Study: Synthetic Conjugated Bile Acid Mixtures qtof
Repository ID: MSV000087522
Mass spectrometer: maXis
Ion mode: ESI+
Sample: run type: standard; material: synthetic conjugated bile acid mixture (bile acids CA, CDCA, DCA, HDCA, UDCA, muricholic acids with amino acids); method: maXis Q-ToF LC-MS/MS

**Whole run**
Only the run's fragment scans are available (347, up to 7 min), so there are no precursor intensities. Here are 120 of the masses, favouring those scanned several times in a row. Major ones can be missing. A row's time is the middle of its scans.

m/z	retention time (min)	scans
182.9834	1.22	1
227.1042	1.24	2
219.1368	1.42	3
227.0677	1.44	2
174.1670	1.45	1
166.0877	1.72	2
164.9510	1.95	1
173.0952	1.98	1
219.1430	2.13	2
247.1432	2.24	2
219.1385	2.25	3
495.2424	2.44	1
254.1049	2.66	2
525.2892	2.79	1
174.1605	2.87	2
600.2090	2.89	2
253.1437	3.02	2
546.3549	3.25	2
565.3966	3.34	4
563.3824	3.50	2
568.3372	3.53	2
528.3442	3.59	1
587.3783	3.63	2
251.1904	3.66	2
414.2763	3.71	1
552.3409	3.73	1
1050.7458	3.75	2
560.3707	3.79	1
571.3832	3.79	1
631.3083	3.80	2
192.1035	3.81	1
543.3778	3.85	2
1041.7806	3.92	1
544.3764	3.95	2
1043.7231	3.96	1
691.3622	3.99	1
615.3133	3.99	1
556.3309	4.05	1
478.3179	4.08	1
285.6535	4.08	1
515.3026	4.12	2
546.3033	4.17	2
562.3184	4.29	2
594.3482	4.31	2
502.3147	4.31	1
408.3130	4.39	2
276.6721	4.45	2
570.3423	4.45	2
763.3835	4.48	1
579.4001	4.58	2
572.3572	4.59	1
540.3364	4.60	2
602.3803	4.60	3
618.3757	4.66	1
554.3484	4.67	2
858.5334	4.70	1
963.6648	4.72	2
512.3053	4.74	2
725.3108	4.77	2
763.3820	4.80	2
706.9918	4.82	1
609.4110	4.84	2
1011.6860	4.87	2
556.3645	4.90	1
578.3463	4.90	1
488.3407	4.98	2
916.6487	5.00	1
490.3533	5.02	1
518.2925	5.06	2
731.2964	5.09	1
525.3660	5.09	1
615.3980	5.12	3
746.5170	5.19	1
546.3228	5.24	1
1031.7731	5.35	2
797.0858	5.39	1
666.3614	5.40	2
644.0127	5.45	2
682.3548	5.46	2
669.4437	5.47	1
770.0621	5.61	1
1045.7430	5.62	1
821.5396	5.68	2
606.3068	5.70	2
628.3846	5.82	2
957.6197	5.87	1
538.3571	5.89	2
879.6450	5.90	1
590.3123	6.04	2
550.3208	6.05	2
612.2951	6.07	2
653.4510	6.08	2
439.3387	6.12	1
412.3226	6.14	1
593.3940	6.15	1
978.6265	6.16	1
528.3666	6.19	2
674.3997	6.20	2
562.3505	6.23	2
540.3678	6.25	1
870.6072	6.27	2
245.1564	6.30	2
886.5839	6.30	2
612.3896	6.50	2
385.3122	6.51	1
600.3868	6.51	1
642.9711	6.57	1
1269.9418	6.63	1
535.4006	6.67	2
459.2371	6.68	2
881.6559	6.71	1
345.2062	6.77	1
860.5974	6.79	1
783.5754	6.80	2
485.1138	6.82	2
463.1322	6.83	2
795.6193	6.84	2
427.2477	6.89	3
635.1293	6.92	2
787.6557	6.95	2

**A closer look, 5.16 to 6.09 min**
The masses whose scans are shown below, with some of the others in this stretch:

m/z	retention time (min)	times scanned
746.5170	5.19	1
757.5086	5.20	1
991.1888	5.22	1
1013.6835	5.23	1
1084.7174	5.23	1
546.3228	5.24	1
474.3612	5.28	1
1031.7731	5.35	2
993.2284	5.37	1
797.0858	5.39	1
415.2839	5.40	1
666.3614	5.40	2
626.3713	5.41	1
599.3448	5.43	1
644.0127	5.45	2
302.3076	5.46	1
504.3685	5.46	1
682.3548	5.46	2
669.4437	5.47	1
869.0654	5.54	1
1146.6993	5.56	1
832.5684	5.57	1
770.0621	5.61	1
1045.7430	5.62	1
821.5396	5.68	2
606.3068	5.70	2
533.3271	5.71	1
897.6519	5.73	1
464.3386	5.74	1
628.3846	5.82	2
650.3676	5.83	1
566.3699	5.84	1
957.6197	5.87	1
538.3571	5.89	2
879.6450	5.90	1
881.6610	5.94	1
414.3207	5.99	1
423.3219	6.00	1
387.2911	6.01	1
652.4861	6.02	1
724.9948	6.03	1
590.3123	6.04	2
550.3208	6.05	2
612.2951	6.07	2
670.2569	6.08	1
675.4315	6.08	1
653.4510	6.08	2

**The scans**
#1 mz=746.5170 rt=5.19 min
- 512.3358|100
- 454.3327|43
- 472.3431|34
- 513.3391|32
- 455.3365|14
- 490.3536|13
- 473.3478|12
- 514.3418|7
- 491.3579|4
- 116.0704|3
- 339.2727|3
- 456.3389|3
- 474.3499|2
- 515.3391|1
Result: Formula candidates: C41H73NNaO9+, score 0.26; C50H68NO4+, score 0.14; C43H73NO7P+, score 0.09.

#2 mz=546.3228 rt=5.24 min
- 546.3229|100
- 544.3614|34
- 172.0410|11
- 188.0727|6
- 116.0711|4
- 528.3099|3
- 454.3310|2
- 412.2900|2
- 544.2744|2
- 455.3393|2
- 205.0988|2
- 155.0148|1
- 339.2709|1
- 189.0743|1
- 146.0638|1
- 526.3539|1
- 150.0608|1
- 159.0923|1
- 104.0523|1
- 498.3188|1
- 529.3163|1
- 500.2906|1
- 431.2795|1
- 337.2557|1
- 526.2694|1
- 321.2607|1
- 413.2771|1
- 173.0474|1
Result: Ion formula C29H49NNaO5S+; adduct and structure open.

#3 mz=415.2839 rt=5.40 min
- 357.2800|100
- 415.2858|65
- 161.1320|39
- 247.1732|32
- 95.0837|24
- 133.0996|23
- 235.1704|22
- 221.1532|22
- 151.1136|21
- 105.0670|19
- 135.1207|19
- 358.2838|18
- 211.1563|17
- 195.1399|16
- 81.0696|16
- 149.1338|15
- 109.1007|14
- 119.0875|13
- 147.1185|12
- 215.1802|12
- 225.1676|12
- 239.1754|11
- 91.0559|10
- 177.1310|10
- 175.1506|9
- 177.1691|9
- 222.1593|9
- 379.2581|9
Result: Tentative composition C24H40NaO4+. (p = 0.84).
Peak formulas, by exact mass:
- 81.0696 C6H9+
- 91.0559 C7H7+
- 119.0875 C9H11+
- 147.1185 C11H15+
- 149.1338 C11H17+
- 151.1136 C10H15O+
- 175.1506 C13H19+
- 195.1399 C12H19O2+
- 247.1732 C16H23O2+
- 415.2858 C24H40NaO4+ (precursor)

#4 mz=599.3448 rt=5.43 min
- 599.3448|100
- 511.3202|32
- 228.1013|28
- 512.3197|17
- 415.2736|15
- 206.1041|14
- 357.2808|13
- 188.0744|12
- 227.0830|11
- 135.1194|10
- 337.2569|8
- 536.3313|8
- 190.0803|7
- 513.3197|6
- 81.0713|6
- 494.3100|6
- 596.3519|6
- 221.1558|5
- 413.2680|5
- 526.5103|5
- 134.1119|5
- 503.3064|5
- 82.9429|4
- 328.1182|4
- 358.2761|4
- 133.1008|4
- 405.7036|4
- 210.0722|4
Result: Tentative composition C35H48N2NaO5+. Another ion of the same compound would help confirm this. (p = 0.80).
Peak formulas, by exact mass:
- 81.0713 C6H9+
- 206.1041 C8H16NO5+
- 221.1558 C14H21O2+
- 337.2569 C24H33O+
- 599.3448 C35H48N2NaO5+ (precursor)

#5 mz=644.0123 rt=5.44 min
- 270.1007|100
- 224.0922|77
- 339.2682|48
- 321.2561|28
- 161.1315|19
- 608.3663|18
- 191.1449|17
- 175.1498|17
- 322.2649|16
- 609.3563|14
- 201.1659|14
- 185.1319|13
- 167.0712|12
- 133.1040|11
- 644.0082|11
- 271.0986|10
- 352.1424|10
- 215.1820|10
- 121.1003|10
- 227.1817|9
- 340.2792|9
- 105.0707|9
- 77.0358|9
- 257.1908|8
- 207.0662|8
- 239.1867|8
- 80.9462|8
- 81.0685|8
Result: Low-mass fragments fit 105.0707 C8H9+.

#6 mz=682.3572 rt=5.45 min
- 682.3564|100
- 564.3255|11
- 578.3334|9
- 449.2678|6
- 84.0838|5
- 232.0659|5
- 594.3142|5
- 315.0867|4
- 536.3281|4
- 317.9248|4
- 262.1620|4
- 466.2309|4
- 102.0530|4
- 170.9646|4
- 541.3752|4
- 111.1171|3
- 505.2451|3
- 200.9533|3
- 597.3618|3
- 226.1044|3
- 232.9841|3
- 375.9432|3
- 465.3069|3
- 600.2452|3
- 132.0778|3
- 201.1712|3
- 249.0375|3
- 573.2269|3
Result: Tentative composition C36H53NNaO10+. Another ion of the same compound would help confirm this. (p = 0.52).
Peak formulas, by exact mass:
- 111.1171 C8H15+
- 132.0778 C7H11NNa+
- 226.1044 C9H17NNaO4+
- 232.0659 C5H14NO9+
- 249.0375 C10H10NaO6+
- 262.1620 C19H20N+
- 536.3281 C29H46NO8+
- 564.3255 C30H46NO9+
- 594.3142 C34H44NO8+
- 682.3564 C36H53NNaO10+ (precursor)

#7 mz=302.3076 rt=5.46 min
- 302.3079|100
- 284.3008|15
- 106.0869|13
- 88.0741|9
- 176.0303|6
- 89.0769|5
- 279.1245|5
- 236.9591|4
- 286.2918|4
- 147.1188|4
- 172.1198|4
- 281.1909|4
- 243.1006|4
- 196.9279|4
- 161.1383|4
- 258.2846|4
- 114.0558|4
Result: Tentative composition C18H40NO2+. This scan alone may not settle the call.

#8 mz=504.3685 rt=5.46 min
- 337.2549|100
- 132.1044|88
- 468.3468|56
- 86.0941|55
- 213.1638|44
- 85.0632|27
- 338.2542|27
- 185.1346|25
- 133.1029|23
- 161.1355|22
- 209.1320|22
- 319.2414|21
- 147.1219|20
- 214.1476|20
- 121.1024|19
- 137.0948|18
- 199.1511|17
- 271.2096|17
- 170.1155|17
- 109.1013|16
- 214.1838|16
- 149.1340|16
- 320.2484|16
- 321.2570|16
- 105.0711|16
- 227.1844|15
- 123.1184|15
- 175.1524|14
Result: Ion formula C30H50NO5+; adduct and structure open. Some main peaks are unassigned, so the spectrum may be mixed.

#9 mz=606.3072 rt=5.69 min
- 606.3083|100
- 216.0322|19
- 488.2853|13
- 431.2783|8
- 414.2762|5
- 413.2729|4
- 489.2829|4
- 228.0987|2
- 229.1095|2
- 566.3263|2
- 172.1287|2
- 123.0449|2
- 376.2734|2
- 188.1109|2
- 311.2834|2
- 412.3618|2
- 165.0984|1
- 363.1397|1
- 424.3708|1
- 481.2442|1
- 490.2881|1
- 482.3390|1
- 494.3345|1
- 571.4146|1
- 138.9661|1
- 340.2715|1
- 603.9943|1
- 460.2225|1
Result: Formula candidates: C30H49NNaO8S+, score 0.09; C32H48NO8S+, score 0.08.

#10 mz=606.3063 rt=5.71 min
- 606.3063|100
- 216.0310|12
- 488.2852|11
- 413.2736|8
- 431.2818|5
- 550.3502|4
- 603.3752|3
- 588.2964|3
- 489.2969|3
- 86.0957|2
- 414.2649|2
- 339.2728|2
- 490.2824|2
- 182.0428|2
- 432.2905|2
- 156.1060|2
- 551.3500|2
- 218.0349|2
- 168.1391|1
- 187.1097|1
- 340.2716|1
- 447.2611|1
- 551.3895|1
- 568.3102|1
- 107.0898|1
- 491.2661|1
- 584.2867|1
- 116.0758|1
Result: Mass differences fit H2O to 588.2964. Low-mass fragments fit 86.0957 C5H12N+. Commonly read as 86.0957 (leucine or isoleucine immonium), though other structures fit. Formula candidates: C30H49NNaO8S+, score 0.29.

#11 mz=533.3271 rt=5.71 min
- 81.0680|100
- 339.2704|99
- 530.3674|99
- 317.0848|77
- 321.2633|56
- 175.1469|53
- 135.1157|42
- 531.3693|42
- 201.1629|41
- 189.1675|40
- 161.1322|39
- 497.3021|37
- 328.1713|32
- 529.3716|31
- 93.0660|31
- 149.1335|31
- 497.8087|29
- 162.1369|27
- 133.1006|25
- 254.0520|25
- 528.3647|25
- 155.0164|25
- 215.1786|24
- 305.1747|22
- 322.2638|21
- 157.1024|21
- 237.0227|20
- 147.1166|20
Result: Low-mass fragments fit 157.1024 C12H13+, 149.1335 C11H17+.

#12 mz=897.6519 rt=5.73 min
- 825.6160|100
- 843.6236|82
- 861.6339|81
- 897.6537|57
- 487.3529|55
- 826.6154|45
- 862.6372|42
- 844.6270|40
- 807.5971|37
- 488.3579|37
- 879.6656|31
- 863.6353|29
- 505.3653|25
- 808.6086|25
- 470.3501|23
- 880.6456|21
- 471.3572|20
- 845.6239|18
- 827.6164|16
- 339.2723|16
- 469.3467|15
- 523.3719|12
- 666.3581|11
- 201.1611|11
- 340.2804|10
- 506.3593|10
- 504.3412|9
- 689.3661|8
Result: Mass differences fit 2 H2O to 861.6339, 3 H2O to 843.6236.

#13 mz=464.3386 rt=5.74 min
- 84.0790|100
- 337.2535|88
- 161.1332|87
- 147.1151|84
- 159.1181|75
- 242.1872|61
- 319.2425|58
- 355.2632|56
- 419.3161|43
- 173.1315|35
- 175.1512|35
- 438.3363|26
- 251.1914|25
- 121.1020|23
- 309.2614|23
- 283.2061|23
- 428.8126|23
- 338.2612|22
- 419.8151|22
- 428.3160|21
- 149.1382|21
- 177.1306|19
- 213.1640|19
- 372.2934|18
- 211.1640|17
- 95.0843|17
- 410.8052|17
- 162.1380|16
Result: Tentative composition C27H46NO5+. (p = 0.56).
Peak formulas, by exact mass:
- 121.1020 C9H13+
- 159.1181 C12H15+
- 161.1332 C12H17+
- 213.1640 C16H21+
- 319.2425 C24H31+
- 337.2535 C24H33O+
- 355.2632 C24H35O2+
- 372.2934 C24H38NO2+
- 419.3161 C26H43O4+
- 428.3160 C27H42NO3+

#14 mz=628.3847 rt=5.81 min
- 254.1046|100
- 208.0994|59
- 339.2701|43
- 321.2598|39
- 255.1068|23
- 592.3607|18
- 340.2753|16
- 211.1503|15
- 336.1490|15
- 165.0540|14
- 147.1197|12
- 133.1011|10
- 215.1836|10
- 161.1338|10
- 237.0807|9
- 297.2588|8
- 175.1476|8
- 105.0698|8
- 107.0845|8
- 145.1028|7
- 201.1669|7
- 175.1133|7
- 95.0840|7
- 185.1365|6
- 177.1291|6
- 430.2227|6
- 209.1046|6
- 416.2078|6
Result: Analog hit: Ldopa-udca | CC(CCC(=O)NC(Cc1ccc(O)c(O)c1)C(=O)O)C1CCC2C3C(O)CC4CC(O)CCC4(C)C3CCC12C | [M+H]+ | delta +56.0262 | +C3H4O. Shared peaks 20, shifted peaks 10. So [M+H]+ of C36H53NO8. The formula is firmer than the structure.
Peak formulas, by exact mass:
- 133.1011 C10H13+
- 161.1338 C12H17+
- 175.1133 C12H15O+
- 175.1476 C13H19+
- 177.1291 C12H17O+
- 201.1669 C15H21+
- 208.0994 C11H14NO3+
- 211.1503 C16H19+
- 254.1046 C12H16NO5+
- 321.2598 C24H33+
- 336.1490 C17H22NO6+

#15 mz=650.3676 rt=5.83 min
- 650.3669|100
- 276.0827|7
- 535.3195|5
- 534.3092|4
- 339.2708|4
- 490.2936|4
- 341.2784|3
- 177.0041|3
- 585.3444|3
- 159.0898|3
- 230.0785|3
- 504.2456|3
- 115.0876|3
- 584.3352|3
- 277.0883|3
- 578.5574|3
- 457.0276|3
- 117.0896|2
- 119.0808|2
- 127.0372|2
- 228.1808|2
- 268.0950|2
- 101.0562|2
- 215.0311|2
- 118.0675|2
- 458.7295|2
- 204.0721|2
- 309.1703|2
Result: Comes out with scan 14, and the two masses fit one molecule, C36H53NO8, as [M+H]+ there and [M+Na]+ here. Going by this scan only: Low-mass fragments fit 119.0808 C4H11N2O2+, 115.0876 C5H11N2O+.

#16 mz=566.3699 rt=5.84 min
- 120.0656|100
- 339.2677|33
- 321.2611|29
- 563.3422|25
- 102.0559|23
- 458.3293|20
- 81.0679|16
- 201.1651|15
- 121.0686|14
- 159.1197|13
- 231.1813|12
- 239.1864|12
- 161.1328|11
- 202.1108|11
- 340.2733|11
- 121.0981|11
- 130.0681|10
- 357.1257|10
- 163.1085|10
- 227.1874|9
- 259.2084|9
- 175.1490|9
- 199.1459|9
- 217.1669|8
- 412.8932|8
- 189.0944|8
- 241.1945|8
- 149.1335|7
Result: Low-mass fragments fit 149.1335 C11H17+, 120.0656 C4H10NO3+, 102.0559 C4H8NO2+.

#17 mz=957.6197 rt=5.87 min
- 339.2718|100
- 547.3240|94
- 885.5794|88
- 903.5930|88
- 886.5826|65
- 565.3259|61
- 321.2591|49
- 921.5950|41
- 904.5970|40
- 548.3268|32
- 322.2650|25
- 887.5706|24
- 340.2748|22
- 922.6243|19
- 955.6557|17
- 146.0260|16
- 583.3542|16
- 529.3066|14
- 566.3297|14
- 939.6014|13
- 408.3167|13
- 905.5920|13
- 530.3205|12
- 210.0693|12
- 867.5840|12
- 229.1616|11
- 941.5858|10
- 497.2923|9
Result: Mass differences fit 3 H2O to 903.5930.

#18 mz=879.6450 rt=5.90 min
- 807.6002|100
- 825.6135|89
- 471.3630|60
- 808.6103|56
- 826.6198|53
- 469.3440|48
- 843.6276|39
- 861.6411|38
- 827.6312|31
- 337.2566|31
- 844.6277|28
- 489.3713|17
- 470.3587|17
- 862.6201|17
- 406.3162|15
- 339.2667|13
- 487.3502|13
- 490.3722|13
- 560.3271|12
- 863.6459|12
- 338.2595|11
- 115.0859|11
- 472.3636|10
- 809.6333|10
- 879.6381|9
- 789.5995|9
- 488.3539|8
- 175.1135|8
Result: Mass differences fit NH3 to 862.6201, H2O to 861.6411, 2 H2O to 843.6276, 3 H2O to 825.6135. Low-mass fragments fit 115.0859 C5H11N2O+.

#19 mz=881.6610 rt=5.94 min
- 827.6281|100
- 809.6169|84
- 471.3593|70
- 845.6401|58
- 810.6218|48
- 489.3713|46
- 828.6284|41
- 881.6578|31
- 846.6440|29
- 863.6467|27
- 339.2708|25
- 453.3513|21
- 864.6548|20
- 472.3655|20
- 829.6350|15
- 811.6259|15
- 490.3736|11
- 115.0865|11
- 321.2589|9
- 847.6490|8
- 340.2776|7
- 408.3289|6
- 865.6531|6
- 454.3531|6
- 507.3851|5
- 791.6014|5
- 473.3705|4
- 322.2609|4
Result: Mass differences fit 2 H2O to 845.6401, 3 H2O to 827.6281. Low-mass fragments fit 115.0865 C5H11N2O+.

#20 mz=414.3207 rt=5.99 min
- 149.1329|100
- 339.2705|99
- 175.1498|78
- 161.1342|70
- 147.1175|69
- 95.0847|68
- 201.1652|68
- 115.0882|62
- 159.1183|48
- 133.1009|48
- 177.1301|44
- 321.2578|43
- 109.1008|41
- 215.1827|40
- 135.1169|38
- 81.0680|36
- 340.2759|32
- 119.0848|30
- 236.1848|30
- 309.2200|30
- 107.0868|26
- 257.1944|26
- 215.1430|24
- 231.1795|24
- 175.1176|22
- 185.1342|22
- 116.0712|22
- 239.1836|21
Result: Low-mass fragments fit 161.1342 C12H17+, 159.1183 C12H15+, 116.0712 C5H10NO2+, 115.0882 C5H11N2O+, 107.0868 C8H11+.

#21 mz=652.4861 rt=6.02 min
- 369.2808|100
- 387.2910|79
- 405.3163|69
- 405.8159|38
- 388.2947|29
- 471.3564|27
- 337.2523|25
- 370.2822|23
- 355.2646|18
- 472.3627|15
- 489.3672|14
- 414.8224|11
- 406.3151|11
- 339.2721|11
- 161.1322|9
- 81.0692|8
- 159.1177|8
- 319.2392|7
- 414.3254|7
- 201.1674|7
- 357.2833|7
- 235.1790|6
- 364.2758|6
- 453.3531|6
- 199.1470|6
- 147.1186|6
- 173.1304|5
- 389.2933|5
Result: Low-mass fragments fit 147.1186 C11H15+.

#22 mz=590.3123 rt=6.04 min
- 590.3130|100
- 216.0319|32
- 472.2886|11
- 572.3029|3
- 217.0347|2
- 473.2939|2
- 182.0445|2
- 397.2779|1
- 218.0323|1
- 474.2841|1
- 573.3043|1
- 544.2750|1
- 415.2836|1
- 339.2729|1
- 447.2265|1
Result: Ion C30H49NNaO7S+, likely [M+Na]+ of C30H49NO7S; structure open. (p = 0.97). Class: Steroids and steroid derivatives.
Peak formulas, by exact mass:
- 572.3029 C30H47NNaO6S+
- 590.3130 C30H49NNaO7S+ (precursor)

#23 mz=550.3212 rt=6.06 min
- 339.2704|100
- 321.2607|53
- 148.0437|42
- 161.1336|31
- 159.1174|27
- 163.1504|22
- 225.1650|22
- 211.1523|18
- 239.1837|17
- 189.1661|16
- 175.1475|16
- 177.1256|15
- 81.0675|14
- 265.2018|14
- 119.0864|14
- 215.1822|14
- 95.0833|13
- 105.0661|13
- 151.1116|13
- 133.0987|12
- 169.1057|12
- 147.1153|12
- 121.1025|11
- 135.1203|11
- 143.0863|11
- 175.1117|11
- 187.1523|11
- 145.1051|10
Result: Low-mass fragments fit 163.1504 C12H19+, 161.1336 C12H17+, 121.1025 C9H13+, 119.0864 C9H11+.

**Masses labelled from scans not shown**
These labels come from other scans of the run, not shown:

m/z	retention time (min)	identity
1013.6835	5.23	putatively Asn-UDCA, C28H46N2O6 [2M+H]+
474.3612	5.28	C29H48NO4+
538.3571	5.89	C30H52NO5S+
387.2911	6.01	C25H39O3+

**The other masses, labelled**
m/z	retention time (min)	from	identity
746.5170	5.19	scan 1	unknown
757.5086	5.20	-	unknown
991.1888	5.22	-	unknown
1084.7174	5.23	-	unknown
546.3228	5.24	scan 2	probably C29H49NNaO5S+
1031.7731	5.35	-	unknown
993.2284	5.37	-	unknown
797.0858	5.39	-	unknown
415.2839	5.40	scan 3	tentatively C24H40NaO4+
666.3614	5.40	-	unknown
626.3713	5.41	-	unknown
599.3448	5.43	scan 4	tentatively C35H48N2NaO5+
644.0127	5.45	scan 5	unknown
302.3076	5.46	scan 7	tentatively C18H40NO2+
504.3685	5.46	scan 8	probably C30H50NO5+ (the spectrum may be mixed)
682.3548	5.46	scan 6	tentatively C36H53NNaO10+
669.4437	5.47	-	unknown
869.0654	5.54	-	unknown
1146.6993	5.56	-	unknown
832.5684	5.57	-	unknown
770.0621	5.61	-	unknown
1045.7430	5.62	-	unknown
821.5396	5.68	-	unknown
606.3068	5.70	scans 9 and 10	unknown
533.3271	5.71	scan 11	unknown
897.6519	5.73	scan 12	unknown
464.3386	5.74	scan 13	tentatively C27H46NO5+
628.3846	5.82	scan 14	probably C36H53NO8 [M+H]+
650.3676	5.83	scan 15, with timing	probably [M+Na]+ of the molecule that gives 628.3846 (C36H53NO8)
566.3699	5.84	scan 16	unknown
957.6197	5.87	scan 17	unknown
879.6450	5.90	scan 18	unknown
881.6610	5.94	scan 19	unknown
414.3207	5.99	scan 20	unknown
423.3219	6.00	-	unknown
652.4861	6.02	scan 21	unknown
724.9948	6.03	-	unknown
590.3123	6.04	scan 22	probably C30H49NO7S [M+Na]+
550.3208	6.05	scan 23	unknown
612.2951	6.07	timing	probably [M+2Na-H]+ of the molecule that gives 590.3123 (C30H49NO7S)
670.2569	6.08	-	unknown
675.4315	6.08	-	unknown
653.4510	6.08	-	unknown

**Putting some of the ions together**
- At 5.82 min, 2 masses probably come from one molecule, C36H53NO8: 628.3846 [M+H]+ and 650.3676 [M+Na]+.
- At 6.04 min, 2 masses probably come from one molecule, C30H49NO7S: 590.3123 [M+Na]+ and 612.2951 [M+2Na-H]+.